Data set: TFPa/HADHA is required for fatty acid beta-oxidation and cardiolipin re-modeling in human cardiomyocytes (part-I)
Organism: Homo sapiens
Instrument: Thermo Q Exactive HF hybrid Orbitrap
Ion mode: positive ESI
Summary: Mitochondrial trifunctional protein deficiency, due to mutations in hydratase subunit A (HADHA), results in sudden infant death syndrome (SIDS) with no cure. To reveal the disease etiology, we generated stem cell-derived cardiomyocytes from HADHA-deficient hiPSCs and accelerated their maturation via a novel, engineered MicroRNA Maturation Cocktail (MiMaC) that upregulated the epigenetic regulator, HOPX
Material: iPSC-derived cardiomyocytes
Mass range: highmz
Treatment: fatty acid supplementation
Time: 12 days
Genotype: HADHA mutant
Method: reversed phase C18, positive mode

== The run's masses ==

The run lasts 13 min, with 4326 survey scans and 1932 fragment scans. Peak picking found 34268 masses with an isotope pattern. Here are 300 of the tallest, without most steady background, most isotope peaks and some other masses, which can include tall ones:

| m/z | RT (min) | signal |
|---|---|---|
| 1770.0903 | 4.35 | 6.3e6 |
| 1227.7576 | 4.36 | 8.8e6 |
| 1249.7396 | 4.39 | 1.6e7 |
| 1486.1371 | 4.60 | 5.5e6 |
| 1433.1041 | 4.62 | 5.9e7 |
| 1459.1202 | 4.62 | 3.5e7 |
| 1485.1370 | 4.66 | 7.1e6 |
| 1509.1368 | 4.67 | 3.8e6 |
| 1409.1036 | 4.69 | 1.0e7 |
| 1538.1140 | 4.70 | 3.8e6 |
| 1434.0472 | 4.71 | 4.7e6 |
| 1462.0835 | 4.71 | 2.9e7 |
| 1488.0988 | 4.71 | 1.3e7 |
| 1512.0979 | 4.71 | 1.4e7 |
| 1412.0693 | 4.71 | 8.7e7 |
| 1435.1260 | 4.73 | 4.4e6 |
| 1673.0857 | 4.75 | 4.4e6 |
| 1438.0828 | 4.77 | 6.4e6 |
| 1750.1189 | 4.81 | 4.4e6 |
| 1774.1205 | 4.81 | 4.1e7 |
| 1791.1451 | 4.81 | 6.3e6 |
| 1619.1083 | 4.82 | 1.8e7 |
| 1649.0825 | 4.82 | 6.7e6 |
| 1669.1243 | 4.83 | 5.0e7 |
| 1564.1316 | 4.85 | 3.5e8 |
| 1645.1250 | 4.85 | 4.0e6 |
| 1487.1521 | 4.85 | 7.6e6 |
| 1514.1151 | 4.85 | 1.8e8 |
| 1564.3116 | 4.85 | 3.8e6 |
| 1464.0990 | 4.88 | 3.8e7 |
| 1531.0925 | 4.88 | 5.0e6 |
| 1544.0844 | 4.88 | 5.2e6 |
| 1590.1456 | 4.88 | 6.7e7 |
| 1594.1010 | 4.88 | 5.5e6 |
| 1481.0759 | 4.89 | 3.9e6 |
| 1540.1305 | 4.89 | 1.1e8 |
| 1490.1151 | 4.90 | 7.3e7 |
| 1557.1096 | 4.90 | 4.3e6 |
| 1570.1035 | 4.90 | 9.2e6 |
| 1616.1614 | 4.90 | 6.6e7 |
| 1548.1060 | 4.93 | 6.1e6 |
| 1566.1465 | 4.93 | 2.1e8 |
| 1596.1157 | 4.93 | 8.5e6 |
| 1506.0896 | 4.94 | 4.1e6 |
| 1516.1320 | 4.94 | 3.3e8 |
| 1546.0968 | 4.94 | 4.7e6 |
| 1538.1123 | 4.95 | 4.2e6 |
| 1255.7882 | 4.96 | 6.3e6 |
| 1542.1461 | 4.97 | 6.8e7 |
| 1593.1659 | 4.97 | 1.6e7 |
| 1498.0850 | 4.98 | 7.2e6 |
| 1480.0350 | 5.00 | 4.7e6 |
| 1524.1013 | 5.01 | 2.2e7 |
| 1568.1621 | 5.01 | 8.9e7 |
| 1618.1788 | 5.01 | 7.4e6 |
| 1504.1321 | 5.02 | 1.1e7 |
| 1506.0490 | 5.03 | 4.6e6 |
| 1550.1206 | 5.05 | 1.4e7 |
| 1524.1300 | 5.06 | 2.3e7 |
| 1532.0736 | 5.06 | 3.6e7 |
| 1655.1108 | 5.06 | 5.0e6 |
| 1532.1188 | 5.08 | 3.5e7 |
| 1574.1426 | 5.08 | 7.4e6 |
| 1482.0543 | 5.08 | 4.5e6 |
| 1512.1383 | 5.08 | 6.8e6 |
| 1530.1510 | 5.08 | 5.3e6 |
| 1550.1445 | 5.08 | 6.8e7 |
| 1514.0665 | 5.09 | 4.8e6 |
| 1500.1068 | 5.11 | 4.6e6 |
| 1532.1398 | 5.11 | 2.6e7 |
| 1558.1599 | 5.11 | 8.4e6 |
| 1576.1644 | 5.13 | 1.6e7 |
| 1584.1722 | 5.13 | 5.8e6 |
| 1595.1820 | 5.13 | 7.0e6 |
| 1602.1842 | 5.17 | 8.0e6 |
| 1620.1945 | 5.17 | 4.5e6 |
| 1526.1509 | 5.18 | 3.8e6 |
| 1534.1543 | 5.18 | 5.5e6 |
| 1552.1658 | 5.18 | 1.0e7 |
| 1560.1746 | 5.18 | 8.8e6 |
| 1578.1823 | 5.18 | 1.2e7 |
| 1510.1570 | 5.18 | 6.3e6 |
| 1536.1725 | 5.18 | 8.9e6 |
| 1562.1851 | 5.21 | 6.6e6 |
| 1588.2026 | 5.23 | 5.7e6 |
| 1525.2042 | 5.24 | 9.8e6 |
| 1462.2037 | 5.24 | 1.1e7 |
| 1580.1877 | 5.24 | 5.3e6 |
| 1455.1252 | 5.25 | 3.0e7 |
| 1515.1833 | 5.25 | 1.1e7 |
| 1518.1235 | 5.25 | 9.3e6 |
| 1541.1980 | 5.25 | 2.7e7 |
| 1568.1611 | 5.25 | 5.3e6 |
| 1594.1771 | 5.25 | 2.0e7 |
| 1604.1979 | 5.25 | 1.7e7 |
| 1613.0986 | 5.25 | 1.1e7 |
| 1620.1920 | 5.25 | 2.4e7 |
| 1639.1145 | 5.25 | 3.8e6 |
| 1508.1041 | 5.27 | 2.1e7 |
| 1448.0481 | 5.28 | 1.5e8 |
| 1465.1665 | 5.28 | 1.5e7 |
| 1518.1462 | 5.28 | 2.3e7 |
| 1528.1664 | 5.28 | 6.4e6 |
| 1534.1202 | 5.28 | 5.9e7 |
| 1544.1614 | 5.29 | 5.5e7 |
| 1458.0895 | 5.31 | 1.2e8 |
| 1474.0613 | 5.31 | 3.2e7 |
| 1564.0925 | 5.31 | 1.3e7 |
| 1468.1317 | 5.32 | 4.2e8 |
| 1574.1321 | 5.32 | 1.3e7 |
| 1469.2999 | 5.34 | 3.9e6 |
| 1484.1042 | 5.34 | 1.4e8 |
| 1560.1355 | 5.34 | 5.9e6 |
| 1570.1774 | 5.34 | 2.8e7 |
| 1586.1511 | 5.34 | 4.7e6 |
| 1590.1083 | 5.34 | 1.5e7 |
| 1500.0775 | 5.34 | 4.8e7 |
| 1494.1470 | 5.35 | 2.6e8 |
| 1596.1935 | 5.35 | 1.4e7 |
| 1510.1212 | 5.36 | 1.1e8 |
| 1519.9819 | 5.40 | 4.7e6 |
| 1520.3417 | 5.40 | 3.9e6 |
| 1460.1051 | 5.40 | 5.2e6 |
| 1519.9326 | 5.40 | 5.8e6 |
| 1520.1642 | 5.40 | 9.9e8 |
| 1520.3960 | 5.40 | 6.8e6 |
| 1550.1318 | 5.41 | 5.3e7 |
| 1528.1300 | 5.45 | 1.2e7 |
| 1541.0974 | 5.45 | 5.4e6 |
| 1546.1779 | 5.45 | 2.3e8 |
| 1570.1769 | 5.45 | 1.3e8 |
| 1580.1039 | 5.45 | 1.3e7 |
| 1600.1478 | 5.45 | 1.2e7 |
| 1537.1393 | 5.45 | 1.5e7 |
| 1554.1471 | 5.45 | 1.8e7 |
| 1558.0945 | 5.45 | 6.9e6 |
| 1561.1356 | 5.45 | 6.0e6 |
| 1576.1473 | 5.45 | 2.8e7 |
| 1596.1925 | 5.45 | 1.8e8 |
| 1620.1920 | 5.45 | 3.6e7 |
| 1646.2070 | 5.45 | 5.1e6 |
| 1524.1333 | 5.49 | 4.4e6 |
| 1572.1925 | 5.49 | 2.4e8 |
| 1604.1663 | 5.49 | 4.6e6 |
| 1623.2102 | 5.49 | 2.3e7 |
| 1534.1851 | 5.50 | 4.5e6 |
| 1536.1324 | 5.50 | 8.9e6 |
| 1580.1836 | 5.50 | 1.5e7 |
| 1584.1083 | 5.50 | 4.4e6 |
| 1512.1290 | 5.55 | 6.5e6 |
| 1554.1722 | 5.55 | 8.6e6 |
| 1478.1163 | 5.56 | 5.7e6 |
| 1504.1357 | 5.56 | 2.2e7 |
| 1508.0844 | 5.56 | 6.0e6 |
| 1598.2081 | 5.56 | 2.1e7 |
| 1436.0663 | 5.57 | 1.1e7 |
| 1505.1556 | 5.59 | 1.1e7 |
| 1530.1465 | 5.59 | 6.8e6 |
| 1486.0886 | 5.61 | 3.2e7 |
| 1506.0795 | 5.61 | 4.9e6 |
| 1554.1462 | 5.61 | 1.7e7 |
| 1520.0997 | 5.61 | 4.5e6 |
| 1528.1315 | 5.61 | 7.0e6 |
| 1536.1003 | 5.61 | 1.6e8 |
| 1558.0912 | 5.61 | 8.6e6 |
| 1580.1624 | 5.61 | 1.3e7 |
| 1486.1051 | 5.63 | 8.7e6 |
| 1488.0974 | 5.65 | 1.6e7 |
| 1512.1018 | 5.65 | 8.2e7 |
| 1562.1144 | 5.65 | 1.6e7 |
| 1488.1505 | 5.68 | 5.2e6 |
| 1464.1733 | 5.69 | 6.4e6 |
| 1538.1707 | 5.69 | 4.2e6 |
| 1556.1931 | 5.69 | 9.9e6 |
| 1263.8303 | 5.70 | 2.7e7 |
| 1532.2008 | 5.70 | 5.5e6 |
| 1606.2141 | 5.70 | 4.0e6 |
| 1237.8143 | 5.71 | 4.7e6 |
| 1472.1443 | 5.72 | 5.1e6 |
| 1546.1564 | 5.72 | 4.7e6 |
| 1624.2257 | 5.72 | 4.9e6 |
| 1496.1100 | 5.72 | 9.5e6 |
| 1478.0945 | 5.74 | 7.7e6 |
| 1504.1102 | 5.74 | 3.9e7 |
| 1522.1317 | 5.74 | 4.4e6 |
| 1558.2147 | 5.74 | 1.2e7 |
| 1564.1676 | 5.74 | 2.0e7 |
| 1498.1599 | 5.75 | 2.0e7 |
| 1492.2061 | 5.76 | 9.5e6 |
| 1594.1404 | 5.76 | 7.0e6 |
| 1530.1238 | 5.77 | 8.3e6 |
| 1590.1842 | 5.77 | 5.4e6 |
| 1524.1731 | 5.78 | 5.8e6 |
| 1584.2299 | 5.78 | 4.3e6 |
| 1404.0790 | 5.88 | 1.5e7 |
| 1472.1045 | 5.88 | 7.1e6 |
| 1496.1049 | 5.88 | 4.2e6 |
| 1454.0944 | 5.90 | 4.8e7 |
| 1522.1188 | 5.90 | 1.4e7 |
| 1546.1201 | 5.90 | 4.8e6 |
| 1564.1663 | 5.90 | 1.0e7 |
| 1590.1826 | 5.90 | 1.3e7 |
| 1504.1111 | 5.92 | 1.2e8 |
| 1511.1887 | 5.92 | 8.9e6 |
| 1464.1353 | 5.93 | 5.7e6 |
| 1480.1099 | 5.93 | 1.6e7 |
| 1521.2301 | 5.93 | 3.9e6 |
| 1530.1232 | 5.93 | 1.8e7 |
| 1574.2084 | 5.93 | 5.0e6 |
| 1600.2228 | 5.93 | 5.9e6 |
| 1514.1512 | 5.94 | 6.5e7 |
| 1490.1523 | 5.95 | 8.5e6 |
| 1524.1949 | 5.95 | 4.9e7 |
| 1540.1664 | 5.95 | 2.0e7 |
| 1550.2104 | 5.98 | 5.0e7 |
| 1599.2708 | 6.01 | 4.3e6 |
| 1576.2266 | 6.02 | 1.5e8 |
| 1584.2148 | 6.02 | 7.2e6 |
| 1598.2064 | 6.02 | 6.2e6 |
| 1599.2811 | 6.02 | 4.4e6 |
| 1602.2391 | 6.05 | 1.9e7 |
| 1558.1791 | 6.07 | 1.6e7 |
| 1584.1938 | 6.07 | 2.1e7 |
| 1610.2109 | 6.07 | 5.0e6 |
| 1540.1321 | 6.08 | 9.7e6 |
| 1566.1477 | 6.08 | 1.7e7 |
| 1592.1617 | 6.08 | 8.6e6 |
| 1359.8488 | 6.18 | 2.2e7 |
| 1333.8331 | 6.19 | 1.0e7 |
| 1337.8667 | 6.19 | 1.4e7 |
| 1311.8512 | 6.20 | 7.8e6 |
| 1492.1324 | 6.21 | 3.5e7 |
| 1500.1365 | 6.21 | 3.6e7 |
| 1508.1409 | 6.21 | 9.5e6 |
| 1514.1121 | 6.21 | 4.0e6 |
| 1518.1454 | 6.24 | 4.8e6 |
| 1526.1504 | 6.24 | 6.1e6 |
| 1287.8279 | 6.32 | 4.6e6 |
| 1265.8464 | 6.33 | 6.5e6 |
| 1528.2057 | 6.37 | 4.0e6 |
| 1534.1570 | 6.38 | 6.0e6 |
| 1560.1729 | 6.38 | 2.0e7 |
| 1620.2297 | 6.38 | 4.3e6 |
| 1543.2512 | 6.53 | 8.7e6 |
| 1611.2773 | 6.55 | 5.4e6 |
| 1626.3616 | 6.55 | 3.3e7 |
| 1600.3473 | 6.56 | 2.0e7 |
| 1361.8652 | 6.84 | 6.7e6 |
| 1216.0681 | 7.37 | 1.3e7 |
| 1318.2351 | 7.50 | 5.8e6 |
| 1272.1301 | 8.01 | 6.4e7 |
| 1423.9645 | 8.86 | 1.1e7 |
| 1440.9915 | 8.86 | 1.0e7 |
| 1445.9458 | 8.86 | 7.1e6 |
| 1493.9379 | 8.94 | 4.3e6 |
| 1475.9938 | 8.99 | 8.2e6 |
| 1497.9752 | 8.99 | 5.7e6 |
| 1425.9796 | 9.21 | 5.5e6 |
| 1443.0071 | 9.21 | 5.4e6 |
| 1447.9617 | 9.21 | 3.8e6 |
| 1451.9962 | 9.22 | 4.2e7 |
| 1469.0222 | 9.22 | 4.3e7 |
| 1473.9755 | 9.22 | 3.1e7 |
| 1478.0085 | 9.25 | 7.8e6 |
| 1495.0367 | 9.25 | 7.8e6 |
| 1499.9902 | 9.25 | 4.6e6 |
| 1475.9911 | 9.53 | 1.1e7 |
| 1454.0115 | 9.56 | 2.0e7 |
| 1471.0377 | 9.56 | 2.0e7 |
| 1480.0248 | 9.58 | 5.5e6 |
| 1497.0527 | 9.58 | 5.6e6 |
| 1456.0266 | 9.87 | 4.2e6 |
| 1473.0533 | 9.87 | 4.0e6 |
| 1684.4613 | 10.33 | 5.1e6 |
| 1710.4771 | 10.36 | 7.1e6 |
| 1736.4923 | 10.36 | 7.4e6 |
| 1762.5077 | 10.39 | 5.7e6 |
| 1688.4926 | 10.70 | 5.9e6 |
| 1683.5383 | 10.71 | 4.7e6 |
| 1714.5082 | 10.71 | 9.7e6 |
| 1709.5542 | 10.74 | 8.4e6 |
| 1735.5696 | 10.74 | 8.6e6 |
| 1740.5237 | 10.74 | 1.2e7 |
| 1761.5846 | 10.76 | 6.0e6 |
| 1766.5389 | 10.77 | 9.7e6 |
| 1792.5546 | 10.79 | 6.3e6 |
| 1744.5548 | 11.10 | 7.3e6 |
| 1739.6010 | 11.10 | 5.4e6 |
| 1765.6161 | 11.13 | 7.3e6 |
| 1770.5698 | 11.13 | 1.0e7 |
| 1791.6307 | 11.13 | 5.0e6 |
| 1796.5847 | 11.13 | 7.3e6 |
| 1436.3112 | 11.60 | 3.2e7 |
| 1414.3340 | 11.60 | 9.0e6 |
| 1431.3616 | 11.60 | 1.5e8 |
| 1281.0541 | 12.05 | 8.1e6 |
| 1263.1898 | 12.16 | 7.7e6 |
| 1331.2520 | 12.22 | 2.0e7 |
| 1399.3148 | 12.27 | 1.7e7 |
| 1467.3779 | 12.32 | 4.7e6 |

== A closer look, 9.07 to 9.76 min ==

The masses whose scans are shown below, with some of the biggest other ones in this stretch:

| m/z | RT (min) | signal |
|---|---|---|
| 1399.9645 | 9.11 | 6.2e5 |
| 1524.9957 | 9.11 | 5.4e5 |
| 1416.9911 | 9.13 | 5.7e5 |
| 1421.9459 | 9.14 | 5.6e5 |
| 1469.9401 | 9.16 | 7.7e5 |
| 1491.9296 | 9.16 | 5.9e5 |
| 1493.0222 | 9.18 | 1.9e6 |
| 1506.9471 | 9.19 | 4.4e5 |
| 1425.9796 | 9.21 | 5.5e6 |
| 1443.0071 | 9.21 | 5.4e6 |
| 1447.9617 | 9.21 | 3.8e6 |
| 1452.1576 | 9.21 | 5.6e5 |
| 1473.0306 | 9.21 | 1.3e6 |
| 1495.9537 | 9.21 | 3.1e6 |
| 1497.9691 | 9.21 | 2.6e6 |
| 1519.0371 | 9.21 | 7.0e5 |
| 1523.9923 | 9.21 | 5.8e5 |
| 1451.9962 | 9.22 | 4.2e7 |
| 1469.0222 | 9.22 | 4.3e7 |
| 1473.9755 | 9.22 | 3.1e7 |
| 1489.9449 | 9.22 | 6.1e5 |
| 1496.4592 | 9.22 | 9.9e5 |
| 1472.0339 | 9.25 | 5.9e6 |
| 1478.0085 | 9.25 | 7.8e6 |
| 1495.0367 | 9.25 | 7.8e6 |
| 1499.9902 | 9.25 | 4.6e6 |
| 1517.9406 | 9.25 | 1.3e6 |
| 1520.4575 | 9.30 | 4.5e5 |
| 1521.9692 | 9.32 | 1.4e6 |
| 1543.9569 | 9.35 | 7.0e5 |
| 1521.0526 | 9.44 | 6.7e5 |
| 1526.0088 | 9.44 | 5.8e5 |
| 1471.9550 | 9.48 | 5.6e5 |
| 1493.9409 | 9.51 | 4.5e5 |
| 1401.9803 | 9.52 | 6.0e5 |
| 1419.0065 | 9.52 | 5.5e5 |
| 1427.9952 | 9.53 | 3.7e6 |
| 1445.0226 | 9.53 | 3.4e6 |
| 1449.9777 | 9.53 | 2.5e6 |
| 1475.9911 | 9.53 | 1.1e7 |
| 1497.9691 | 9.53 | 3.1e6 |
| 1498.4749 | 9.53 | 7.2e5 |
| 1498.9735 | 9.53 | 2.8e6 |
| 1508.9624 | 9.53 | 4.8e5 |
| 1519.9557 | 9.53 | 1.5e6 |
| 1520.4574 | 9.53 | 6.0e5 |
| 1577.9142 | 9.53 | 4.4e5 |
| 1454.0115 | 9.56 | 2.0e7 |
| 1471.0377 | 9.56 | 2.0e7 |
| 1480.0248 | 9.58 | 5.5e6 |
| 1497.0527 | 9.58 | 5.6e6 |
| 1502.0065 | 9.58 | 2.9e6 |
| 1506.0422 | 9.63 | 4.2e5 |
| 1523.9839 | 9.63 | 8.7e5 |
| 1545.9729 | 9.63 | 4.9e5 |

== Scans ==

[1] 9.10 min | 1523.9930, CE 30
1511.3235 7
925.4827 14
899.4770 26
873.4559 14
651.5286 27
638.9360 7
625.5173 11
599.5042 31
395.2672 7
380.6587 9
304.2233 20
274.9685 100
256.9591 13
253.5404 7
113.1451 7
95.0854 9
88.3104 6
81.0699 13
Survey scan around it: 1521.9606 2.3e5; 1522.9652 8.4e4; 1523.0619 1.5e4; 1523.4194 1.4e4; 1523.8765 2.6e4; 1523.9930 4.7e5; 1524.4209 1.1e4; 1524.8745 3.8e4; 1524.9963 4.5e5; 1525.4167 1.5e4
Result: Tentatively the lipid CL 76:10 (C85H146O17P2, [M+Na]+).
Peak formulas, by exact mass: 81.0699: C6H9+; 95.0854: C7H11+; 256.9591: C3H8NaO8P2+; 274.9685: C3H10NaO9P2+; 395.2672: C21H41NaO3P+

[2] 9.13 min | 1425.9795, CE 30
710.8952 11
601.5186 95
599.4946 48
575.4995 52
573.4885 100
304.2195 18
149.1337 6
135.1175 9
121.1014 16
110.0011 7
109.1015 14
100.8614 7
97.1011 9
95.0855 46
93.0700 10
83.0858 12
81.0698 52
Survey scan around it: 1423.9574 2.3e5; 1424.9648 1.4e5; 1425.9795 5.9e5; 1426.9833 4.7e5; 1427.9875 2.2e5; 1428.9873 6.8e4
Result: Ion formula C79H143O17P2+; adduct and structure open. Some main peaks are unassigned, so the spectrum may be mixed.

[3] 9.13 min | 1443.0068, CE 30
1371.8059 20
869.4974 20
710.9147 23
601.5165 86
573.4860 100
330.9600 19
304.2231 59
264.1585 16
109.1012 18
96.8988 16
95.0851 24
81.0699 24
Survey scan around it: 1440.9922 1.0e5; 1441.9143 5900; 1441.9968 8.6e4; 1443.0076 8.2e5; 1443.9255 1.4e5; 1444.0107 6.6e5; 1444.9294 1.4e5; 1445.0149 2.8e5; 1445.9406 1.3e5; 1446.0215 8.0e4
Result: Comes out with scan 2, and together they fit one molecule, C79H142O17P2, as [M+H]+ there and [M+NH4]+ here. So this ion is probably C79H146NO17P2+.

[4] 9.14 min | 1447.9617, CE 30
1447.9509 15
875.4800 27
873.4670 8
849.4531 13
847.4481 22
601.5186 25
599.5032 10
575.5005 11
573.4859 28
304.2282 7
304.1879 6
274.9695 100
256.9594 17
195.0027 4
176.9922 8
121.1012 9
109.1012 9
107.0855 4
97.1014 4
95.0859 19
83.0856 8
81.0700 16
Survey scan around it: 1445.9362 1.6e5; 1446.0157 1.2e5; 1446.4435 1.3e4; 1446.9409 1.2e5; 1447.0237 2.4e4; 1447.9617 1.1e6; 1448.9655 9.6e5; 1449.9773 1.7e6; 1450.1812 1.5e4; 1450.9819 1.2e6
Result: Elutes with scan 2, and together they fit one molecule, C79H142O17P2, as [M+H]+ there and [M+Na]+ here. The ion is then C79H142NaO17P2+.
Peak formulas, by exact mass: 81.0700: C6H9+; 83.0856: C6H11+; 95.0859: C7H11+; 107.0855: C8H11+; 109.1012: C8H13+; 121.1012: C9H13+; 176.9922: C3H7NaO5P+; 256.9594: C3H8NaO8P2+; 274.9695: C3H10NaO9P2+; 1447.9509: C79H142NaO17P2+ (precursor)

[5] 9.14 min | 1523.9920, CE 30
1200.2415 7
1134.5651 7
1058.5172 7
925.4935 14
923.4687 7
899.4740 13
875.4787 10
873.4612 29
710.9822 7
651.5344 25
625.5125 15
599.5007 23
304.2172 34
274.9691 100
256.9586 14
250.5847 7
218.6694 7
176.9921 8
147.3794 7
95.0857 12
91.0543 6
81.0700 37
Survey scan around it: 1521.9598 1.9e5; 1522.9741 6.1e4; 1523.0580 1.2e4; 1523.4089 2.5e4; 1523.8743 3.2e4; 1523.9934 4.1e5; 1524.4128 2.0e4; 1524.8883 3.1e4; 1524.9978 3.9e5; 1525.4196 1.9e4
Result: Tentatively the lipid CL 76:10 (C85H146O17P2, [M+Na]+). This ion alone may not settle the call.
Peak formulas, by exact mass: 81.0700: C6H9+; 91.0543: C7H7+; 95.0857: C7H11+; 176.9921: C3H7NaO5P+; 256.9586: C3H8NaO8P2+; 274.9691: C3H10NaO9P2+

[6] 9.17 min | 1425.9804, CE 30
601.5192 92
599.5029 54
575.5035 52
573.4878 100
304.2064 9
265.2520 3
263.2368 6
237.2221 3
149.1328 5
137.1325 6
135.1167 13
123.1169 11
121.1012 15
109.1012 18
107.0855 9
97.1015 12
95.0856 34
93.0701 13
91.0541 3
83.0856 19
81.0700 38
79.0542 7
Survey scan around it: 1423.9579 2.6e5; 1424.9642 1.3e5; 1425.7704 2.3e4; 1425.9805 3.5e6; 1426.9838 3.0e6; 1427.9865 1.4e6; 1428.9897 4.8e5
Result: Ion formula C79H143O17P2+; adduct and structure open. Some main peaks are unassigned, so the spectrum may be mixed.

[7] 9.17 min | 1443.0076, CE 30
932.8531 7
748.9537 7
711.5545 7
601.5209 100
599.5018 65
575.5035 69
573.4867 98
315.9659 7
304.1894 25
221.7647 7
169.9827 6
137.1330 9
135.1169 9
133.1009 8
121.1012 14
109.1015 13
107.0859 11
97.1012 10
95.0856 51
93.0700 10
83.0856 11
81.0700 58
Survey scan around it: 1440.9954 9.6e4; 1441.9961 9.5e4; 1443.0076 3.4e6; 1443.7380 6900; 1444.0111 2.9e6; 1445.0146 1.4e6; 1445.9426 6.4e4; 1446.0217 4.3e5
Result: Appears at about the same time as scan 2, and together they fit one molecule, C79H142O17P2, as [M+H]+ there and [M+NH4]+ here. So this ion is probably C79H146NO17P2+.

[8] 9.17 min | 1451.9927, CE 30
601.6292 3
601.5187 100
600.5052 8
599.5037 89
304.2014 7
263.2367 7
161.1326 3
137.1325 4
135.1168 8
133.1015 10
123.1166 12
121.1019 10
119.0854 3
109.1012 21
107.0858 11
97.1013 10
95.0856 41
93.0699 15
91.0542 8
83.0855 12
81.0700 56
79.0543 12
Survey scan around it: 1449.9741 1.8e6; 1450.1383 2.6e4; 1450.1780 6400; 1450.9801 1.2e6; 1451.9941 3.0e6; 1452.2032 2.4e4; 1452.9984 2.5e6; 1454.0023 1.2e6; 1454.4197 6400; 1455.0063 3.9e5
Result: Best ion formula, uncertain: C81H145O17P2+. Some main peaks are unassigned, so the spectrum may be mixed.

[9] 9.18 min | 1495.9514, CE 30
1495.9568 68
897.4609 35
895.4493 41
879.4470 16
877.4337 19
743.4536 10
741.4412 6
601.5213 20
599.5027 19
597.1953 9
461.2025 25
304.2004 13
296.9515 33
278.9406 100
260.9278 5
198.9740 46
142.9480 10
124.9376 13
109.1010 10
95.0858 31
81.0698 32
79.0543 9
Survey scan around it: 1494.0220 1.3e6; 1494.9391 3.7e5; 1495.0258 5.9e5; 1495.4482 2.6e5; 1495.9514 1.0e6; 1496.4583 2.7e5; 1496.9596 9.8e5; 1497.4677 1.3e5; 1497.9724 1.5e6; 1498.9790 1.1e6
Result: Low-mass fragments fit 109.1010 C8H13+, 95.0858 C7H11+, 81.0698 C6H9+, 79.0543 C6H7+.

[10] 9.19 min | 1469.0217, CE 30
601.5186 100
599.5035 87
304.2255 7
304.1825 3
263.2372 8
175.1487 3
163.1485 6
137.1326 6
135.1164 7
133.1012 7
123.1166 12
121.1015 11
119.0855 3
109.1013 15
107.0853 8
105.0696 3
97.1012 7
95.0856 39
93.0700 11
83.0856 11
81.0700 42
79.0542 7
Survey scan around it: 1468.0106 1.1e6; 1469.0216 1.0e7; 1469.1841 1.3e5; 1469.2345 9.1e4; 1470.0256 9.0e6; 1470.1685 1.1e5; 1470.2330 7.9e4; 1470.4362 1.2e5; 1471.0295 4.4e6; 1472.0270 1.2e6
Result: Comes out with scan 8, and the two masses fit one molecule, C81H144O17P2, as [M+H]+ there and [M+NH4]+ here. That would make the ion C81H148NO17P2+.

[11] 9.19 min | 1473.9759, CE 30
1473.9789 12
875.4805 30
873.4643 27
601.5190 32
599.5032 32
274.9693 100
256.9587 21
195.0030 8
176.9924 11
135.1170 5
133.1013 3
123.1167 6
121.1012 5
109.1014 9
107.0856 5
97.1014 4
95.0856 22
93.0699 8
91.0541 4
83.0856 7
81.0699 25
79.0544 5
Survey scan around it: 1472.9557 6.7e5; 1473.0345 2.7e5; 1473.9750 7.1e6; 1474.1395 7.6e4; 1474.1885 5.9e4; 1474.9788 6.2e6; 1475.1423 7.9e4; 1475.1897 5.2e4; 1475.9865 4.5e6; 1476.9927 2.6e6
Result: Comes out with scan 8, and together they fit one molecule, C81H144O17P2, as [M+H]+ there and [M+Na]+ here. Likely the lipid CL 72:7 (C81H144O17P2, [M+Na]+).
Peak formulas, by exact mass: 79.0544: C6H7+; 81.0699: C6H9+; 83.0856: C6H11+; 91.0541: C7H7+; 93.0699: C7H9+; 95.0856: C7H11+; 107.0856: C8H11+; 109.1014: C8H13+; 121.1012: C9H13+; 123.1167: C9H15+; 135.1170: C10H15+; 176.9924: C3H7NaO5P+; 195.0030: C3H9NaO6P+; 256.9587: C3H8NaO8P2+; 274.9693: C3H10NaO9P2+; 1473.9789: C81H144NaO17P2+ (precursor)

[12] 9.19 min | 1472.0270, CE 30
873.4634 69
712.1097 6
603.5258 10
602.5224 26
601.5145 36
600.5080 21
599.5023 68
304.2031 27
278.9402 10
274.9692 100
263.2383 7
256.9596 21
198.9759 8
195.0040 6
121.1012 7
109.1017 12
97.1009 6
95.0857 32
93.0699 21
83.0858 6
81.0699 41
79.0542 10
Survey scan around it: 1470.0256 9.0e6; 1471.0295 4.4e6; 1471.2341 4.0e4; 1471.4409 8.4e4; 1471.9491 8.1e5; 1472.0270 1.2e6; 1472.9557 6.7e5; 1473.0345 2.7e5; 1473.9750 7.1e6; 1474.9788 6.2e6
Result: Low-mass fragments fit 121.1012 C9H13+, 109.1017 C8H13+, 97.1009 C7H13+, 95.0857 C7H11+, 93.0699 C7H9+, 83.0858 C6H11+, 81.0699 C6H9+, 79.0542 C6H7+.

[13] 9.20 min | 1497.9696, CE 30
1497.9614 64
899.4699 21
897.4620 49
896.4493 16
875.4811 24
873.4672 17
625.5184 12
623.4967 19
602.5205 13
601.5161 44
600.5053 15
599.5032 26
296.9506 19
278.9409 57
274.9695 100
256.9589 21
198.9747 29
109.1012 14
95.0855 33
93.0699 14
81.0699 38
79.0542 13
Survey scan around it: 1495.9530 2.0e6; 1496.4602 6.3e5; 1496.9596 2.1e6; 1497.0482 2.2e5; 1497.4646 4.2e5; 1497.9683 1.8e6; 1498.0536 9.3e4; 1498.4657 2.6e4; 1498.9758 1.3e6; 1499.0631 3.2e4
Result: Low-mass fragments fit 109.1012 C8H13+, 95.0855 C7H11+, 93.0699 C7H9+, 81.0699 C6H9+, 79.0542 C6H7+.

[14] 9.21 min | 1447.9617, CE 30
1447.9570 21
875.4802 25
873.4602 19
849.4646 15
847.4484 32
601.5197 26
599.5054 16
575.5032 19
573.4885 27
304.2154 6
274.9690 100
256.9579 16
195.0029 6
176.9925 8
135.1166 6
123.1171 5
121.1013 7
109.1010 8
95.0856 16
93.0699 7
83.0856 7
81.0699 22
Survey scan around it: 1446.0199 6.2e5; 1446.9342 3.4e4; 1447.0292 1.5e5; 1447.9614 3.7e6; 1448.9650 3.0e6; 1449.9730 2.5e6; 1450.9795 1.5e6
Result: Appears at about the same time as scan 2, and the two masses fit one molecule, C79H142O17P2, as [M+H]+ there and [M+Na]+ here. So this ion is probably C79H142NaO17P2+.

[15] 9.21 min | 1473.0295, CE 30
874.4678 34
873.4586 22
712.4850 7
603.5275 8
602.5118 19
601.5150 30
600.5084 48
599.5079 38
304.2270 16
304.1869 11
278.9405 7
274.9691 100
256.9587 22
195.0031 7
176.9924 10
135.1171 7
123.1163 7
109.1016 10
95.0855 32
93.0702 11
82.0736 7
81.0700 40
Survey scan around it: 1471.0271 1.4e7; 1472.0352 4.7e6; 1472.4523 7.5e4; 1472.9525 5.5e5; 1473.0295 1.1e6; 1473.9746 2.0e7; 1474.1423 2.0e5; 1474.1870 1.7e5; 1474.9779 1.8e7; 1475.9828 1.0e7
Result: Low-mass fragments fit 135.1171 C10H15+, 123.1163 C9H15+, 109.1016 C8H13+, 95.0855 C7H11+, 93.0702 C7H9+, 81.0700 C6H9+.

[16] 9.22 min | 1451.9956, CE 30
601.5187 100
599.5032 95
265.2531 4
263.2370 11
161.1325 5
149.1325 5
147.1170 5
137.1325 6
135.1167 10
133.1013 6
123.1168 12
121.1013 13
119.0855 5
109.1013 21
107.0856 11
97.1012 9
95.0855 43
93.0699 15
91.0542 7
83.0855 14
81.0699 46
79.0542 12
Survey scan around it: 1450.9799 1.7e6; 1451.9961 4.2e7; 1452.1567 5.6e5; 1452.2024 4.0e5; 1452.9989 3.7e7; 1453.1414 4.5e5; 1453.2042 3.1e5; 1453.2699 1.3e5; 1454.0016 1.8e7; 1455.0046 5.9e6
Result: Elutes with scan 11, and the two masses fit one molecule, C81H144O17P2, as [M+Na]+ there and [M+H]+ here. The ion is then C81H145O17P2+.
Peak formulas, by exact mass: 79.0542: C6H7+; 81.0699: C6H9+; 83.0855: C6H11+; 91.0542: C7H7+; 93.0699: C7H9+; 95.0855: C7H11+; 97.1012: C7H13+; 107.0856: C8H11+; 109.1013: C8H13+; 119.0855: C9H11+; 121.1013: C9H13+; 123.1168: C9H15+; 133.1013: C10H13+; 135.1167: C10H15+; 137.1325: C10H17+; 147.1170: C11H15+; 149.1325: C11H17+; 161.1325: C12H17+; 263.2370: C18H31O+; 265.2531: C18H33O+

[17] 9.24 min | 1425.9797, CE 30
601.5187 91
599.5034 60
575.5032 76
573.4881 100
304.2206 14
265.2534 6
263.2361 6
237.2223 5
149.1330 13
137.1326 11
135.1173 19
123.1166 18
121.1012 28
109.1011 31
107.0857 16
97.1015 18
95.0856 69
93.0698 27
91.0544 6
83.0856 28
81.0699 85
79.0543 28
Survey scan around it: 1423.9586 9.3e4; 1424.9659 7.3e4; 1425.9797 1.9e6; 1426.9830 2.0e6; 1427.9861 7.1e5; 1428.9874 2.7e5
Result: Ion formula C79H143O17P2+; adduct and structure open. Class: Glycerophospholipids.
Peak formulas, by exact mass: 79.0543: C6H7+; 81.0699: C6H9+; 83.0856: C6H11+; 91.0544: C7H7+; 93.0698: C7H9+; 95.0856: C7H11+; 97.1015: C7H13+; 107.0857: C8H11+; 109.1011: C8H13+; 121.1012: C9H13+; 123.1166: C9H15+; 135.1173: C10H15+; 137.1326: C10H17+; 149.1330: C11H17+; 237.2223: C16H29O+; 263.2361: C18H31O+; 265.2534: C18H33O+

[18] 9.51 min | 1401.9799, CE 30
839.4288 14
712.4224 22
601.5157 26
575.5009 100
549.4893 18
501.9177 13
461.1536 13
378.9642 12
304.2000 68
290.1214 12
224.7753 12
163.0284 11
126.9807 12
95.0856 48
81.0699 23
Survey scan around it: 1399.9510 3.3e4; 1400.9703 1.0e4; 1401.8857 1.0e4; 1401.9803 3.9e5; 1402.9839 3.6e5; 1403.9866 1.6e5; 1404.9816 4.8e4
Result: Low-mass fragments fit 95.0856 C7H11+, 81.0699 C6H9+.

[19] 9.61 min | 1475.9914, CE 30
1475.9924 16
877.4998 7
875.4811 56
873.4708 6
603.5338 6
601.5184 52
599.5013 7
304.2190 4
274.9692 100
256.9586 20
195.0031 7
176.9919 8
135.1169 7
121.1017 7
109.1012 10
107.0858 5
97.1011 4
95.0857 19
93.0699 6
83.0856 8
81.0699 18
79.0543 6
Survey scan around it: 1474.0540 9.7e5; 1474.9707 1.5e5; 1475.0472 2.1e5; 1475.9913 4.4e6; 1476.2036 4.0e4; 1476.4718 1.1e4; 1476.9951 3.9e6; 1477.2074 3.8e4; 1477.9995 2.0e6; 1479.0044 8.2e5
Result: Best ion formula, uncertain: C81H146NaO17P2+. Class: Glycerophospholipids.
Peak formulas, by exact mass: 79.0543: C6H7+; 81.0699: C6H9+; 83.0856: C6H11+; 93.0699: C7H9+; 95.0857: C7H11+; 97.1011: C7H13+; 107.0858: C8H11+; 109.1012: C8H13+; 121.1017: C9H13+; 135.1169: C10H15+; 176.9919: C3H7NaO5P+; 195.0031: C3H9NaO6P+; 256.9586: C3H8NaO8P2+; 274.9692: C3H10NaO9P2+; 1475.9924: C81H146NaO17P2+ (precursor)

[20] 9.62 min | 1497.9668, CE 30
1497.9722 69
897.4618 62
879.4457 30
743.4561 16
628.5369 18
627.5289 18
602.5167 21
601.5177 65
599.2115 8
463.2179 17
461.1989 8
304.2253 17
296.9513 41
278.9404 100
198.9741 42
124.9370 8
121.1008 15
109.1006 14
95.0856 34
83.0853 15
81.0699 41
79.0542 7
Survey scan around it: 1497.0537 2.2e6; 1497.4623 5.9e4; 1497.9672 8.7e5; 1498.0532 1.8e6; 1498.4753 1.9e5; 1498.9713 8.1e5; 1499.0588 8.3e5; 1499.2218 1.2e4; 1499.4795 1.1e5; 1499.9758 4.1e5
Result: Elutes with scan 19, and together they fit one molecule, C81H146O17P2, as [M+Na]+ there and [M+2Na-H]+ here. From this scan alone: Low-mass fragments fit 121.1008 C9H13+, 109.1006 C8H13+, 95.0856 C7H11+, 83.0853 C6H11+, 81.0699 C6H9+, 79.0542 C6H7+. The spectrum may be mixed.

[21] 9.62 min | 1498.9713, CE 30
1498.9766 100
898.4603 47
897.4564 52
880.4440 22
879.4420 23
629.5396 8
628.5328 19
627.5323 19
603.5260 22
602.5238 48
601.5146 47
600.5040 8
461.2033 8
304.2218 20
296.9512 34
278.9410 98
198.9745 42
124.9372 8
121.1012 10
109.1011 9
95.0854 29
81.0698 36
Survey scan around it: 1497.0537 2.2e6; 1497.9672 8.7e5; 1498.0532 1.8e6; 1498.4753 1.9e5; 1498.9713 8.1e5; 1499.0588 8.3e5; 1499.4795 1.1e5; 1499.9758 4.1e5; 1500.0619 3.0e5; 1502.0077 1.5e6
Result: Low-mass fragments fit 121.1012 C9H13+, 109.1011 C8H13+, 95.0854 C7H11+, 81.0698 C6H9+. The spectrum may be mixed.

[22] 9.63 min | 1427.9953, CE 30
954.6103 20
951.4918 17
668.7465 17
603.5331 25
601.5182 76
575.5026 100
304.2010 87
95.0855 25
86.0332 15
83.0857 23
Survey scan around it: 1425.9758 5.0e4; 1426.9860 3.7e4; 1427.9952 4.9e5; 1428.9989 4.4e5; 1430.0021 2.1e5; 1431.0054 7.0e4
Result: Best ion formula, uncertain: C79H145O17P2+. Some main peaks are unassigned, so the spectrum may be mixed.

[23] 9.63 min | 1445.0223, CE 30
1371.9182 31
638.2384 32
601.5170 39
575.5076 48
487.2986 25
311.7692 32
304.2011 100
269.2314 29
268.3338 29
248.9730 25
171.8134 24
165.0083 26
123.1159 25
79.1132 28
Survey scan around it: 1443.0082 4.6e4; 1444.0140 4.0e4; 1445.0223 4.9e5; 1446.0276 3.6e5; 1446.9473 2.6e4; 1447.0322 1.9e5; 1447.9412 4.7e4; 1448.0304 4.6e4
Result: Elutes with scan 22, and together they fit one molecule, C79H144O17P2, as [M+H]+ there and [M+NH4]+ here. That would make the ion C79H148NO17P2+.

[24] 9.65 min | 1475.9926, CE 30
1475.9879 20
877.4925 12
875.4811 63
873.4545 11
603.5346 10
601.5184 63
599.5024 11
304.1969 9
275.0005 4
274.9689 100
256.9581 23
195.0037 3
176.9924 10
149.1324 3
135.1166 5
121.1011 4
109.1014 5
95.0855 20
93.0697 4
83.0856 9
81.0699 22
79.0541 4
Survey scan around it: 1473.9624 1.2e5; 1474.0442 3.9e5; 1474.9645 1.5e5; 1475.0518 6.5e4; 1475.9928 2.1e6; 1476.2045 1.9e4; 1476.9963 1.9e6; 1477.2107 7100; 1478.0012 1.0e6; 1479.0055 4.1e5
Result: Best ion formula, uncertain: C81H146NaO17P2+.
Peak formulas, by exact mass: 79.0541: C6H7+; 81.0699: C6H9+; 83.0856: C6H11+; 93.0697: C7H9+; 95.0855: C7H11+; 109.1014: C8H13+; 121.1011: C9H13+; 135.1166: C10H15+; 176.9924: C3H7NaO5P+; 256.9581: C3H8NaO8P2+; 274.9689: C3H10NaO9P2+; 1475.9879: C81H146NaO17P2+ (precursor)

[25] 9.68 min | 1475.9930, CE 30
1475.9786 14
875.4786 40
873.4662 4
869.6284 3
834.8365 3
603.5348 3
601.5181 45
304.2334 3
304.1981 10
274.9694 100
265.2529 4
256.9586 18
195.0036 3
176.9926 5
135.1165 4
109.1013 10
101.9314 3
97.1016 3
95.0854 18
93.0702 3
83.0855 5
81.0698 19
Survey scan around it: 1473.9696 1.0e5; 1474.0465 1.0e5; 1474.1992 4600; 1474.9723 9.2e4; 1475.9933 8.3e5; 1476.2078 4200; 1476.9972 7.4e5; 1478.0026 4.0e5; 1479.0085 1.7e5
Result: Best ion formula, uncertain: C81H146NaO17P2+.
Peak formulas, by exact mass: 81.0698: C6H9+; 83.0855: C6H11+; 95.0854: C7H11+; 109.1013: C8H13+; 176.9926: C3H7NaO5P+; 256.9586: C3H8NaO8P2+; 265.2529: C18H33O+; 274.9694: C3H10NaO9P2+; 1475.9786: C81H146NaO17P2+ (precursor)

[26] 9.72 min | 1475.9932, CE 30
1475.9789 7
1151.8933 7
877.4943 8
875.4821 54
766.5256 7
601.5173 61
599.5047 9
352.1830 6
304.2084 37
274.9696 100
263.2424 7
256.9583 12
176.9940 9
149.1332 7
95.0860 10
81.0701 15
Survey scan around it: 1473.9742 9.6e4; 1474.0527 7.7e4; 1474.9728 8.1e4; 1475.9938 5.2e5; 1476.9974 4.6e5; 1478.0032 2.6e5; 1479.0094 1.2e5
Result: Tentatively the lipid CL 72:6 (C81H146O17P2, [M+Na]+).
Peak formulas, by exact mass: 81.0701: C6H9+; 95.0860: C7H11+; 149.1332: C11H17+; 256.9583: C3H8NaO8P2+; 274.9696: C3H10NaO9P2+; 1475.9789: C81H146NaO17P2+ (precursor)

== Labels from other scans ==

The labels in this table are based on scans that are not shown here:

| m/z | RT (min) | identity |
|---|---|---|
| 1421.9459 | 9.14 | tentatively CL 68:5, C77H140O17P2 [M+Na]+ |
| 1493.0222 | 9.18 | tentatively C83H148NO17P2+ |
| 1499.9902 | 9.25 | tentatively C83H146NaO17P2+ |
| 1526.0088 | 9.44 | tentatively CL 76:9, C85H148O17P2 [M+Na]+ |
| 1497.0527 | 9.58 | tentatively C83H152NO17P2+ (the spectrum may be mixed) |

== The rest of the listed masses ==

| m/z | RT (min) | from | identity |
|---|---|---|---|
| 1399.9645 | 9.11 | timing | probably [M+H]+ of the molecule that gives 1421.9459 (tentatively CL 68:5) |
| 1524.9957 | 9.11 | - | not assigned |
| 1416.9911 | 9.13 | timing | probably [M+NH4]+ of the molecule that gives 1421.9459 (tentatively CL 68:5) |
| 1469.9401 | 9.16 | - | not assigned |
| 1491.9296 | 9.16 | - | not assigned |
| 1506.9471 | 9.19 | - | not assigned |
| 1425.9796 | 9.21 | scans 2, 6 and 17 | probably C79H143O17P2+ (the spectrum may be mixed), which with 1447.9617 and 1443.0071 fits [M+H]+ of C79H142O17P2 |
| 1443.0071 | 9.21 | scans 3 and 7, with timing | probably [M+NH4]+ of the molecule that gives 1425.9796 (C79H142O17P2) |
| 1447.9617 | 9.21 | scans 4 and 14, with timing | probably [M+Na]+ of the molecule that gives 1425.9796 (C79H142O17P2) |
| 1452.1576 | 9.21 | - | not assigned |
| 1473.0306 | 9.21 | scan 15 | not assigned |
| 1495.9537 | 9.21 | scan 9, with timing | probably [M+2Na-H]+ of the molecule that gives 1473.9755 (likely CL 72:7) |
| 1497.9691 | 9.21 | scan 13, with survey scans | probably an isotope peak of 1495.9537 |
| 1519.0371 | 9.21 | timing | probably [M+NH4]+ of the molecule that gives 1523.9923 (tentatively CL 76:10) |
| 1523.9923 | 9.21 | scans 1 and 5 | tentatively CL 76:10, C85H146O17P2 [M+Na]+ |
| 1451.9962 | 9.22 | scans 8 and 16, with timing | probably [M+H]+ of the molecule that gives 1473.9755 (likely CL 72:7) |
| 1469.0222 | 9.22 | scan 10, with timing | probably [M+NH4]+ of the molecule that gives 1473.9755 (likely CL 72:7) |
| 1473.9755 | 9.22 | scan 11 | likely CL 72:7, C81H144O17P2 [M+Na]+ |
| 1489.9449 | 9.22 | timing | probably [M+K]+ of the molecule that gives 1473.9755 (likely CL 72:7) |
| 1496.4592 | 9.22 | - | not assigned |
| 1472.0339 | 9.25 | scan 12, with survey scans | probably an isotope peak of 1469.0222 |
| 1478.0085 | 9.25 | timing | probably [M+H]+ of the molecule that gives 1499.9902 (tentatively C83H146O17P2) |
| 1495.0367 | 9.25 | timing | probably [M+NH4]+ of the molecule that gives 1499.9902 (tentatively C83H146O17P2) |
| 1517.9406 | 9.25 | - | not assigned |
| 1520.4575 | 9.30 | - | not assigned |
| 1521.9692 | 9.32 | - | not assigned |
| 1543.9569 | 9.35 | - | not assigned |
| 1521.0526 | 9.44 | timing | probably [M+NH4]+ of the molecule that gives 1526.0088 (tentatively CL 76:9) |
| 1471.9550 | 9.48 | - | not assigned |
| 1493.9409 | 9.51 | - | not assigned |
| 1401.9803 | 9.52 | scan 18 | not assigned |
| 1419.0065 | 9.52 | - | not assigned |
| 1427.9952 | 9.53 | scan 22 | tentatively C79H145O17P2+ (the spectrum may be mixed), which with 1449.9777 and 1445.0226 fits [M+H]+ of C79H144O17P2 |
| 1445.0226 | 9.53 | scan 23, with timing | probably [M+NH4]+ of the molecule that gives 1427.9952 (tentatively C79H144O17P2) |
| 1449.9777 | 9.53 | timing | probably [M+Na]+ of the molecule that gives 1427.9952 (tentatively C79H144O17P2) |
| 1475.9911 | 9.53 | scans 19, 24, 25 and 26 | tentatively CL 72:6, C81H146O17P2 [M+Na]+ |
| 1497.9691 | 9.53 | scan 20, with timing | probably [M+2Na-H]+ of the molecule that gives 1475.9911 (tentatively CL 72:6) |
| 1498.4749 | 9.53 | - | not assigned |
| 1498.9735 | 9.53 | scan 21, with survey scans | probably an isotope peak of 1497.9691 |
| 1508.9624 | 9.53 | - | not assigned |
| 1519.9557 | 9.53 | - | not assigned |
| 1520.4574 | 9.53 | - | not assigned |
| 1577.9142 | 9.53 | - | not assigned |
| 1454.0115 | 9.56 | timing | probably [M+H]+ of the molecule that gives 1475.9911 (tentatively CL 72:6) |
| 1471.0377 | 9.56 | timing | probably [M+NH4]+ of the molecule that gives 1475.9911 (tentatively CL 72:6) |
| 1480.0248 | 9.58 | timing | probably [M+H]+ of the molecule that gives 1497.0527 (tentatively C83H148O17P2) |
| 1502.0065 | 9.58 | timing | probably [M+Na]+ of the molecule that gives 1497.0527 (tentatively C83H148O17P2) |
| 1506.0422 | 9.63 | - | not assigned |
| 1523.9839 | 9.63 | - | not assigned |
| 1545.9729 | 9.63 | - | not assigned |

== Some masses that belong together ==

- At 9.14 min, 3 masses probably come from one molecule, tentatively CL 68:5 (C77H140O17P2): 1421.9459 [M+Na]+, 1399.9645 [M+H]+ and 1416.9911 [M+NH4]+.
- At 9.21 min, 2 masses probably come from one molecule, tentatively CL 76:10 (C85H146O17P2): 1523.9923 [M+Na]+ and 1519.0371 [M+NH4]+.
- At 9.21 min, 3 masses probably come from one molecule, C79H142O17P2: 1425.9796 [M+H]+, 1447.9617 [M+Na]+ and 1443.0071 [M+NH4]+.
- At 9.22 min, 5 masses probably come from one molecule, likely CL 72:7 (C81H144O17P2): 1473.9755 [M+Na]+, 1451.9962 [M+H]+, 1469.0222 [M+NH4]+, 1489.9449 [M+K]+ and 1495.9537 [M+2Na-H]+.
- At 9.25 min, 3 masses probably come from one molecule, C83H146O17P2: 1499.9902 [M+Na]+, 1478.0085 [M+H]+ and 1495.0367 [M+NH4]+.
- At 9.44 min, 2 masses probably come from one molecule, tentatively CL 76:9 (C85H148O17P2): 1526.0088 [M+Na]+ and 1521.0526 [M+NH4]+.
- At 9.53 min, 4 masses probably come from one molecule, tentatively CL 72:6 (C81H146O17P2): 1475.9911 [M+Na]+, 1454.0115 [M+H]+, 1471.0377 [M+NH4]+ and 1497.9691 [M+2Na-H]+.
- At 9.53 min, 3 masses probably come from one molecule, C79H144O17P2: 1427.9952 [M+H]+, 1449.9777 [M+Na]+ and 1445.0226 [M+NH4]+.
- At 9.58 min, 3 masses probably come from one molecule, C83H148O17P2: 1497.0527 [M+NH4]+, 1480.0248 [M+H]+ and 1502.0065 [M+Na]+.